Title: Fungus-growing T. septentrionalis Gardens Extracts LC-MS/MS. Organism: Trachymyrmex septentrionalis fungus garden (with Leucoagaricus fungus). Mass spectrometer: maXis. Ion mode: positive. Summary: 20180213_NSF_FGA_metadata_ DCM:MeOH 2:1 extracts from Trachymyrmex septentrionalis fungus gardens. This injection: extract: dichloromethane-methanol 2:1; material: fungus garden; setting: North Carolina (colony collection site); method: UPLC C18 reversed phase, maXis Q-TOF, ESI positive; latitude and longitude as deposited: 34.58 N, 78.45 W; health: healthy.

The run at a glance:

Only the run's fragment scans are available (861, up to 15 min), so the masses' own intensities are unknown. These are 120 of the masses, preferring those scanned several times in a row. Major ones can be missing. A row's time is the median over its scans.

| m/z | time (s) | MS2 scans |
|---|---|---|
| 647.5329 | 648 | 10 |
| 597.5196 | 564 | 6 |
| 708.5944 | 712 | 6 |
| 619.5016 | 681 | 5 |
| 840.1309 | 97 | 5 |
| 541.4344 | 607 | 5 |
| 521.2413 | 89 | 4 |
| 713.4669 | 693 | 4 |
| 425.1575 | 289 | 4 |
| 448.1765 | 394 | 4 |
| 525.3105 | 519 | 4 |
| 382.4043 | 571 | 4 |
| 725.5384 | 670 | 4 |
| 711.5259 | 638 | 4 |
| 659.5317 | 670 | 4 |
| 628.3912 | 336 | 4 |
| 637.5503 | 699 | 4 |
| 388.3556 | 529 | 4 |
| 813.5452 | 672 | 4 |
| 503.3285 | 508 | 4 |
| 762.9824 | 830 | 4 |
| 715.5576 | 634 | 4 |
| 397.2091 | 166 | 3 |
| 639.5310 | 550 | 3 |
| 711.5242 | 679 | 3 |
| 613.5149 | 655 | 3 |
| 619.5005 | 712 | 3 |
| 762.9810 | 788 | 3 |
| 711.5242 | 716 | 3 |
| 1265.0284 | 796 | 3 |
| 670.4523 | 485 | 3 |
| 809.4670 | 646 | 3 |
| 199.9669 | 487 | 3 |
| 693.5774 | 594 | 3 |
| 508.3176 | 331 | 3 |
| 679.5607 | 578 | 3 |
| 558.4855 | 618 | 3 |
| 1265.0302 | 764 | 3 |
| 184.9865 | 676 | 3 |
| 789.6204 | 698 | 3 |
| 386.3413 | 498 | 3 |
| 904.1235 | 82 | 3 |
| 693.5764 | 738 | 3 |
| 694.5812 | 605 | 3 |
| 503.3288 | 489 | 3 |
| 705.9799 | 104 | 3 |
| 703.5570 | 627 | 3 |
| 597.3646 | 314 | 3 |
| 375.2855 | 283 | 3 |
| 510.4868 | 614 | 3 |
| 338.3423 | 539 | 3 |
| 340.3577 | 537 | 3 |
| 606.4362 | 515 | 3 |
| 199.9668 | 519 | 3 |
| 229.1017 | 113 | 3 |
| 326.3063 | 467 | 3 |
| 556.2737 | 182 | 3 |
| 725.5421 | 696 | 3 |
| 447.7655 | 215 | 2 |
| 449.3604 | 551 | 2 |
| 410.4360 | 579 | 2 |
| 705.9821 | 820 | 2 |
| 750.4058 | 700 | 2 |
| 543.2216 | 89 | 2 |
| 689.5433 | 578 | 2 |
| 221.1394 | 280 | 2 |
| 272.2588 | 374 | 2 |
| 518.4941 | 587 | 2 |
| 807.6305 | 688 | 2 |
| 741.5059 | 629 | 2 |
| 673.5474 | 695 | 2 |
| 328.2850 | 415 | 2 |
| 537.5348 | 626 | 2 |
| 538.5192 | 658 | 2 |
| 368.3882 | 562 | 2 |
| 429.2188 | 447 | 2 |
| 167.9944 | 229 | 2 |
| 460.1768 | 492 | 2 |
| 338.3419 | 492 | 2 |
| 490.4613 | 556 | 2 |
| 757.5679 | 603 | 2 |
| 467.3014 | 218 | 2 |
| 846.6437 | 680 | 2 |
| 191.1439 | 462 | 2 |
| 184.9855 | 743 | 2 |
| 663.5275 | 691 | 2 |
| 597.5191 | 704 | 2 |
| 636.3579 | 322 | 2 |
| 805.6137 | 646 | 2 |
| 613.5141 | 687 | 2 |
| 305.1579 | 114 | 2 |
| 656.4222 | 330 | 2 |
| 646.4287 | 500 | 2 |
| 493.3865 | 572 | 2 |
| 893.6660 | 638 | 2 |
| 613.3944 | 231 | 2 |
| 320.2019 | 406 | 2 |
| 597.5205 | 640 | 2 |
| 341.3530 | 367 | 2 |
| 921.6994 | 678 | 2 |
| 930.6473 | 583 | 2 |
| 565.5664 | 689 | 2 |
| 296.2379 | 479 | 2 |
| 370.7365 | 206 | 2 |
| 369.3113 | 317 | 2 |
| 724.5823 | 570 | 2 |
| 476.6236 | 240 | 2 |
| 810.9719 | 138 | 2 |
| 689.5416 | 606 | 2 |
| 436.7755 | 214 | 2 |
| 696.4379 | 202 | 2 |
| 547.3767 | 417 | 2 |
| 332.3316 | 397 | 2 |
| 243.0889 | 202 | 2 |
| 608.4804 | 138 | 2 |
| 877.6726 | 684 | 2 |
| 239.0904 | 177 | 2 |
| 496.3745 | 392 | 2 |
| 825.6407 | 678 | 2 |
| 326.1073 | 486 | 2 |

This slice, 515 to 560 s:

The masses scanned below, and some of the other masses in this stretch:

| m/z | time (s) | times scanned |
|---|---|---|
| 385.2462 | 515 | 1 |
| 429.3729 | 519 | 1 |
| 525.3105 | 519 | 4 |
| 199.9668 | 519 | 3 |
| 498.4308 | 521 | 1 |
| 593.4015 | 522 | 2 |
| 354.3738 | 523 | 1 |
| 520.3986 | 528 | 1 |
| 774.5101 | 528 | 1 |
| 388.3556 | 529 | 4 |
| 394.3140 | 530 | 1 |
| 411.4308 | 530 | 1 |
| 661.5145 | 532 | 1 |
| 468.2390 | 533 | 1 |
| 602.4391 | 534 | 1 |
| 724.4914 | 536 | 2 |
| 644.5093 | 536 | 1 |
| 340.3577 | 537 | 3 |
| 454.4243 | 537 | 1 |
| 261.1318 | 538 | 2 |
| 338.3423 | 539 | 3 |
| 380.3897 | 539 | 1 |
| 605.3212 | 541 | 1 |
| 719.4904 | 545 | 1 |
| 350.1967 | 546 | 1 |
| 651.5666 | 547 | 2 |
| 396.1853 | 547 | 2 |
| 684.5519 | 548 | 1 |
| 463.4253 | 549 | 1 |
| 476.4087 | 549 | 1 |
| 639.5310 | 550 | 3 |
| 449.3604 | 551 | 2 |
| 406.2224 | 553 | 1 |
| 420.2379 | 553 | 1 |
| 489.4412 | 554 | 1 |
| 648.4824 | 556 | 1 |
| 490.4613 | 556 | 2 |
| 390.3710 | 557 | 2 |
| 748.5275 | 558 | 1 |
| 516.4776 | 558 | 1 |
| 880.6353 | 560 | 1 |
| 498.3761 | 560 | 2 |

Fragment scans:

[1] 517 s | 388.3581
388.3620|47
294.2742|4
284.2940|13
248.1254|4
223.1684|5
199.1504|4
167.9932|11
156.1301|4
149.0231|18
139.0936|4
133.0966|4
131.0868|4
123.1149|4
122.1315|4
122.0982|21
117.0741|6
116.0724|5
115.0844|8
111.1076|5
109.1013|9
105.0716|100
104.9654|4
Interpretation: Composition C26H46NO+; not identified further. A better scan would help confirm this. Some main peaks are unassigned, so the spectrum may be mixed.

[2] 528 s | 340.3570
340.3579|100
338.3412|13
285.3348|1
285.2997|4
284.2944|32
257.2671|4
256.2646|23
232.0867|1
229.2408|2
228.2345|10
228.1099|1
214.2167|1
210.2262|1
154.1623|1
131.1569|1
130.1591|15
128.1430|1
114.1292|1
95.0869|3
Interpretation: Likely formula C22H45NO ([M+H]+, ion C22H46NO+). (p = 0.94).
Peak assignments: 128.1430: C8H18N+; 130.1591: C8H20N+; 256.2646: C16H34NO+; 284.2944: C18H38NO+; 340.3579: C22H46NO+ precursor

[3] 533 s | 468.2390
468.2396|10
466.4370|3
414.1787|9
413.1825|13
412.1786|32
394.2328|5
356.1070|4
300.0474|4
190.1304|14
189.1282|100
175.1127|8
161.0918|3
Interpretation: Tentative composition C27H34NO6+. A better scan would help confirm this. (p = 0.52).
Peak assignments: 175.1127: C12H15O+; 189.1282: C13H17O+; 412.1786: C23H26NO6+; 468.2396: C27H34NO6+ precursor

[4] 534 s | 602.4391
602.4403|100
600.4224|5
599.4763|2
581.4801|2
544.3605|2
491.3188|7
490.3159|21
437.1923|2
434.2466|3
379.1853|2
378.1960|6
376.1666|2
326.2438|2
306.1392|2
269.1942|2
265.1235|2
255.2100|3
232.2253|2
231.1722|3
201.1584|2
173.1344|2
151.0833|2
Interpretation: Tentative composition C34H61NNaO6+. (p = 0.63).
Peak assignments: 231.1722: C14H24NaO+; 265.1235: C18H17O2+; 326.2438: C20H33NNaO+; 490.3159: C26H45NNaO6+; 544.3605: C30H51NNaO6+; 602.4403: C34H61NNaO6+ precursor

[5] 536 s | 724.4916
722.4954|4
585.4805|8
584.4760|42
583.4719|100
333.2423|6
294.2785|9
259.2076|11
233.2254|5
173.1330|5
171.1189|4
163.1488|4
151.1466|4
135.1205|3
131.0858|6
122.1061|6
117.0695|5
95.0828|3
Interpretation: PE 35:5, C40H70NO8P, [M+H]+; phosphatidylethanolamine by its class-specific fragments.
Peak assignments: 117.0695: C9H9+; 131.0858: C10H11+; 173.1330: C13H17+; 233.2254: C17H29+; 259.2076: C18H27O+; 294.2785: C19H36NO+; 333.2423: C21H33O3+; 583.4719: C38H63O4+

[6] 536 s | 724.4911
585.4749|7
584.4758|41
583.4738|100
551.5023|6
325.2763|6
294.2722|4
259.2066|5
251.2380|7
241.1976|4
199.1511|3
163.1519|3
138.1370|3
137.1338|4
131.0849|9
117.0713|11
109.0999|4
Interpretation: Level 3: PE 35:5 | C40H70NO8P | [M+H]+.
Peak assignments: 117.0713: C9H9+; 131.0849: C10H11+; 137.1338: C10H17+; 251.2380: C17H31O+; 259.2066: C18H27O+; 551.5023: C35H67O4+; 583.4738: C38H63O4+

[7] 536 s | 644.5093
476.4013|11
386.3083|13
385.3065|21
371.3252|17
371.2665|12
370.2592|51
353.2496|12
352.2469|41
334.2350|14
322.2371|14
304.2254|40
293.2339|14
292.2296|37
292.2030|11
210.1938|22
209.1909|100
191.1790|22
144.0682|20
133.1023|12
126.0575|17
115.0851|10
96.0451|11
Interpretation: Small ions: 133.1023 C10H13+, 96.0451 C5H6NO+.

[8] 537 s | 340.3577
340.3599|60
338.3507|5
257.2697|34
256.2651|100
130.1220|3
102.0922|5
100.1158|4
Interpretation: Tentatively N-hexylhexadecanamide, CCCCCCCCCCCCCCCC(=O)NCCCCCC or a related isomer (C22H45NO, [M+H]+). (p = 0.65).
Peak assignments: 102.0922: C5H12NO+; 256.2651: C16H34NO+; 340.3599: C22H46NO+ precursor

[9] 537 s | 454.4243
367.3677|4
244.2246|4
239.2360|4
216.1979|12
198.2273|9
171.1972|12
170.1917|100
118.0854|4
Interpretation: Tentative composition C28H56NO3+. (p = 0.60).
Peak assignments: 118.0854: C5H12NO2+; 170.1917: C11H24N+

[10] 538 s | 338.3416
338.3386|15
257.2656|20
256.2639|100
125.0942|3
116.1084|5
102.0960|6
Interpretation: Likely formula C22H43NO ([M+H]+, ion C22H44NO+). A better scan would help confirm this. (p = 0.87).
Peak assignments: 116.1084: C6H14NO+; 256.2639: C16H34NO+; 338.3386: C22H44NO+ precursor
Ranked candidates for C22H43NO [M+H]+: N-cyclohexylhexadecanamide, CCCCCCCCCCCCCCCC(=O)NC1CCCCC1 31%; other 69%

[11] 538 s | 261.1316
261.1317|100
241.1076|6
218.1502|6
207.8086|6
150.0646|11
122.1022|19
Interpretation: Tentative composition C11H18N4NaO2+.

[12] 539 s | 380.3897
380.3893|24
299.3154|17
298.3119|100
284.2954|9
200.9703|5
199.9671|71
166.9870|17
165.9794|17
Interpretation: Likely formula C25H49NO ([M+H]+, ion C25H50NO+).

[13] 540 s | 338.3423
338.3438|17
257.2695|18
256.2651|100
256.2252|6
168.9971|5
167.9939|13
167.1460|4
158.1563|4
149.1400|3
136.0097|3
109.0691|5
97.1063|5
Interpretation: Likely formula C22H43NO ([M+H]+, ion C22H44NO+). (p = 0.83).
Peak assignments: 256.2651: C16H34NO+; 338.3438: C22H44NO+ precursor

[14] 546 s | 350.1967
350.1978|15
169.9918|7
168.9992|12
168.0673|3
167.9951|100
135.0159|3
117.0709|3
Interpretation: Likely formula C20H31NS2 ([M+H]+, ion C20H32NS2+). (p = 0.73).
Peak assignments: 167.9951: C7H6NS2+; 350.1978: C20H32NS2+ precursor

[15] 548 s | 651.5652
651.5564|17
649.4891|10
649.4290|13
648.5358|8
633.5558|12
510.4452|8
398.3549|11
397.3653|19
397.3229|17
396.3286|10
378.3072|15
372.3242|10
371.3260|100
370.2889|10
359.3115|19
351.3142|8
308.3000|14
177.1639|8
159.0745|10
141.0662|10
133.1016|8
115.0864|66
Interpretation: Neutral losses: H2O to 633.5558. Small ions: 133.1016 C10H13+, 115.0864 C5H11N2O+.

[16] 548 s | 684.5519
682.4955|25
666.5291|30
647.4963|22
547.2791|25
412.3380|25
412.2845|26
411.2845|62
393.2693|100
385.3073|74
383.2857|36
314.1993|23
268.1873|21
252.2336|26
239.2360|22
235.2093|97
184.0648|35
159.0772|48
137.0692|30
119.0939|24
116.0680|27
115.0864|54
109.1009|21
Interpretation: Small ions: 115.0864 C5H11N2O+, 109.1009 C8H13+.

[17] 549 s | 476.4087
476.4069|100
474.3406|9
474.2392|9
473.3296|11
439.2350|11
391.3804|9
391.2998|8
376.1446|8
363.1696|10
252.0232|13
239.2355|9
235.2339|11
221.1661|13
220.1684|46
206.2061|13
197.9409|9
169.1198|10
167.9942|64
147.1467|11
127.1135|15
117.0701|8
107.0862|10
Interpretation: Tentative composition C30H54NO3+.

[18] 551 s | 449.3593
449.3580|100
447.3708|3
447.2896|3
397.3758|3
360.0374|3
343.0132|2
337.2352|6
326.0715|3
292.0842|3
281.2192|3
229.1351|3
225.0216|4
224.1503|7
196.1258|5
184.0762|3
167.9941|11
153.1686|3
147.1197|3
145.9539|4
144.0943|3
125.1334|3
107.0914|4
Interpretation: Tentative composition C26H50NaO4+. This ion alone may not settle the call.

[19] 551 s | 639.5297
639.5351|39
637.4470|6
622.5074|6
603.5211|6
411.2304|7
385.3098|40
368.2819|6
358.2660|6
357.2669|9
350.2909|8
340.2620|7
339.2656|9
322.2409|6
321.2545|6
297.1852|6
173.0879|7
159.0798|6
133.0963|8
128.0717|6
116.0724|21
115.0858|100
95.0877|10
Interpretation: Small ions: 133.0963 C5H13N2O2+, 128.0717 C6H10NO2+, 115.0858 C5H11N2O+.

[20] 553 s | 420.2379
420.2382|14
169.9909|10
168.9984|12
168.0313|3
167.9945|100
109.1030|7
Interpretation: Tentative composition C24H38NOS2+. (p = 0.71).
Peak assignments: 167.9945: C7H6NS2+; 420.2382: C24H38NOS2+ precursor
Ranked candidates for C24H37NOS2 [M+H]+: CCCCCCCCCCCCCCCCC(=O)Sc1nc2ccccc2s1 (in silico) 20%; other 80%

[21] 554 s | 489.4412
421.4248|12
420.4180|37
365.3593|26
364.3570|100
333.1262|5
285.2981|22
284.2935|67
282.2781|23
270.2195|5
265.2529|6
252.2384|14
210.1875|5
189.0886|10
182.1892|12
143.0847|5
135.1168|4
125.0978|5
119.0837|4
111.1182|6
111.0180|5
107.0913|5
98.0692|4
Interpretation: Tentative formulas, best first: C31H57N2O2+, score 0.55. The first would be C31H56N2O2 as [M+H]+. If C31H57N2O2+: assigned product ions: 420.4180 C28H54NO+, 364.3570 C24H46NO+, 284.2935 C18H38NO+, 282.2781 C18H36NO+, 265.2529 C18H33O+, 182.1892 C12H24N+, 143.0847 C11H11+, 135.1168 C10H15+, 111.1182 C8H15+, 111.0180 C4H3N2O2+.

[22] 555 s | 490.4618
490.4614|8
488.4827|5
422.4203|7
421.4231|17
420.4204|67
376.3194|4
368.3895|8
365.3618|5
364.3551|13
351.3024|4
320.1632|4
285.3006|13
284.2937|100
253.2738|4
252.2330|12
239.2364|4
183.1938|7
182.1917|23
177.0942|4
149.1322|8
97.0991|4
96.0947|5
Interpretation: Tentative formulas, best first: C32H60NO2+, score 0.79. If C32H60NO2+: fragments: 420.4204 C28H54NO+, 376.3194 C24H42NO2+, 368.3895 C24H50NO+, 364.3551 C24H46NO+, 284.2937 C18H38NO+, 252.2330 C16H30NO+, 182.1917 C12H24N+, 149.1322 C11H17+.

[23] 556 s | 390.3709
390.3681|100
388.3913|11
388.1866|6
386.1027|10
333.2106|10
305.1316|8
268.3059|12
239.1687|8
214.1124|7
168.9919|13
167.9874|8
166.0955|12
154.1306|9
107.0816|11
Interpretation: Tentative composition C24H49NNaO+. This ion alone may not settle the call.

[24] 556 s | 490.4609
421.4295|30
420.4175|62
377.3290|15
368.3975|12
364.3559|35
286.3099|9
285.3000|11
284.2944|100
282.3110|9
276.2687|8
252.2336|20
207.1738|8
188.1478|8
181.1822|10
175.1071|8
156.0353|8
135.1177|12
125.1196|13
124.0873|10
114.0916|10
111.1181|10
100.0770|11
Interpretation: Tentative composition C32H60NO2+. (p = 0.55).
Peak assignments: 100.0770: C5H10NO+; 111.1181: C8H15+; 114.0916: C6H12NO+; 135.1177: C10H15+; 207.1738: C14H23O+; 252.2336: C16H30NO+; 276.2687: C19H34N+; 284.2944: C18H38NO+; 286.3099: C18H40NO+; 364.3559: C24H46NO+; 377.3290: C24H43NO2+•; 420.4175: C28H54NO+

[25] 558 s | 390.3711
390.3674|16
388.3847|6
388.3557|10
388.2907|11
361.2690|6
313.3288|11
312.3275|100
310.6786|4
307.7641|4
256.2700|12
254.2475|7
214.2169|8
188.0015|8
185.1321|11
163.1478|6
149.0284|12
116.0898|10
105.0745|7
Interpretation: Tentative composition C26H48NO+. (p = 0.64).
Peak assignments: 163.1478: C12H19+; 185.1321: C14H17+; 214.2169: C13H28NO+; 254.2475: C16H32NO+; 312.3275: C20H42NO+

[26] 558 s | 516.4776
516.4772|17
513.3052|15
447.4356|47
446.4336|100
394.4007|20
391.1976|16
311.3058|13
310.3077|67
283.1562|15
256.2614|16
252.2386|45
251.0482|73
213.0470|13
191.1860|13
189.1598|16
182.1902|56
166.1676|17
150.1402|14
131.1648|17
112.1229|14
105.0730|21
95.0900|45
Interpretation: Tentative composition C34H62NO2+. Some main peaks are unassigned, so the spectrum may be mixed.

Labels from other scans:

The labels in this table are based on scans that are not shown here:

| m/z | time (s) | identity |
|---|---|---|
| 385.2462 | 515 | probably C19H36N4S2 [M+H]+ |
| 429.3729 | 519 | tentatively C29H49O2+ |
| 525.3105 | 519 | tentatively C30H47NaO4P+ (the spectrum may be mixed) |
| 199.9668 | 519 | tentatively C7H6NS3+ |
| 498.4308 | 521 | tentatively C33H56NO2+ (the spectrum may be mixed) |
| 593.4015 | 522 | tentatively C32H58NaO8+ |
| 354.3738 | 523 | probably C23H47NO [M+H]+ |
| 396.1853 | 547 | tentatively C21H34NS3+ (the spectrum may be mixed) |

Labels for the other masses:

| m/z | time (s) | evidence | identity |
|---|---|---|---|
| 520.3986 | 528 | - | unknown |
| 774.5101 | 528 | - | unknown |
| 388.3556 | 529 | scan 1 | probably C26H46NO+ (the spectrum may be mixed) |
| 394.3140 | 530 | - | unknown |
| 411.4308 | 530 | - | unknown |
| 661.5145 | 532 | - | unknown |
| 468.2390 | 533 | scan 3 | tentatively C27H34NO6+ |
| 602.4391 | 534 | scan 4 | tentatively C34H61NNaO6+ |
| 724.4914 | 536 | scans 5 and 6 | PE 35:5, C40H70NO8P [M+H]+ |
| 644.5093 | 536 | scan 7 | unknown |
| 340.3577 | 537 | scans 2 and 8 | tentatively N-hexylhexadecanamide or an isomer, C22H45NO [M+H]+, usually a lab contaminant |
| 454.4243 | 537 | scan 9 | tentatively C28H56NO3+ |
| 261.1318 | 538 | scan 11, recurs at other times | tentatively C11H18N4NaO2+ (perhaps background, or a peak's tail) |
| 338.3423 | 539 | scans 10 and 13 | probably C22H43NO [M+H]+ |
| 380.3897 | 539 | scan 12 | probably C25H49NO [M+H]+ |
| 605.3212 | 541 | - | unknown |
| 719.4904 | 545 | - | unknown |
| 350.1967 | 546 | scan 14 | probably C20H31NS2 [M+H]+ |
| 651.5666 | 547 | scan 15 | unknown |
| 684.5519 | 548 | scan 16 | unknown |
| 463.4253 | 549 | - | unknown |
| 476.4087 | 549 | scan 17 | tentatively C30H54NO3+ |
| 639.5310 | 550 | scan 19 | unknown |
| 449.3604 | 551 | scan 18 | tentatively C26H50NaO4+ |
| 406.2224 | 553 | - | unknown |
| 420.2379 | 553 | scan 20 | tentatively C24H38NOS2+ |
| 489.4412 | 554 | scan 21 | unknown |
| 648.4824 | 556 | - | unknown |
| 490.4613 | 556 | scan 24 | tentatively C32H60NO2+ |
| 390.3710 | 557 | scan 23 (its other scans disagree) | tentatively C24H49NNaO+ |
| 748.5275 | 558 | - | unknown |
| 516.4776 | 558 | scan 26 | tentatively C34H62NO2+ (the spectrum may be mixed) |
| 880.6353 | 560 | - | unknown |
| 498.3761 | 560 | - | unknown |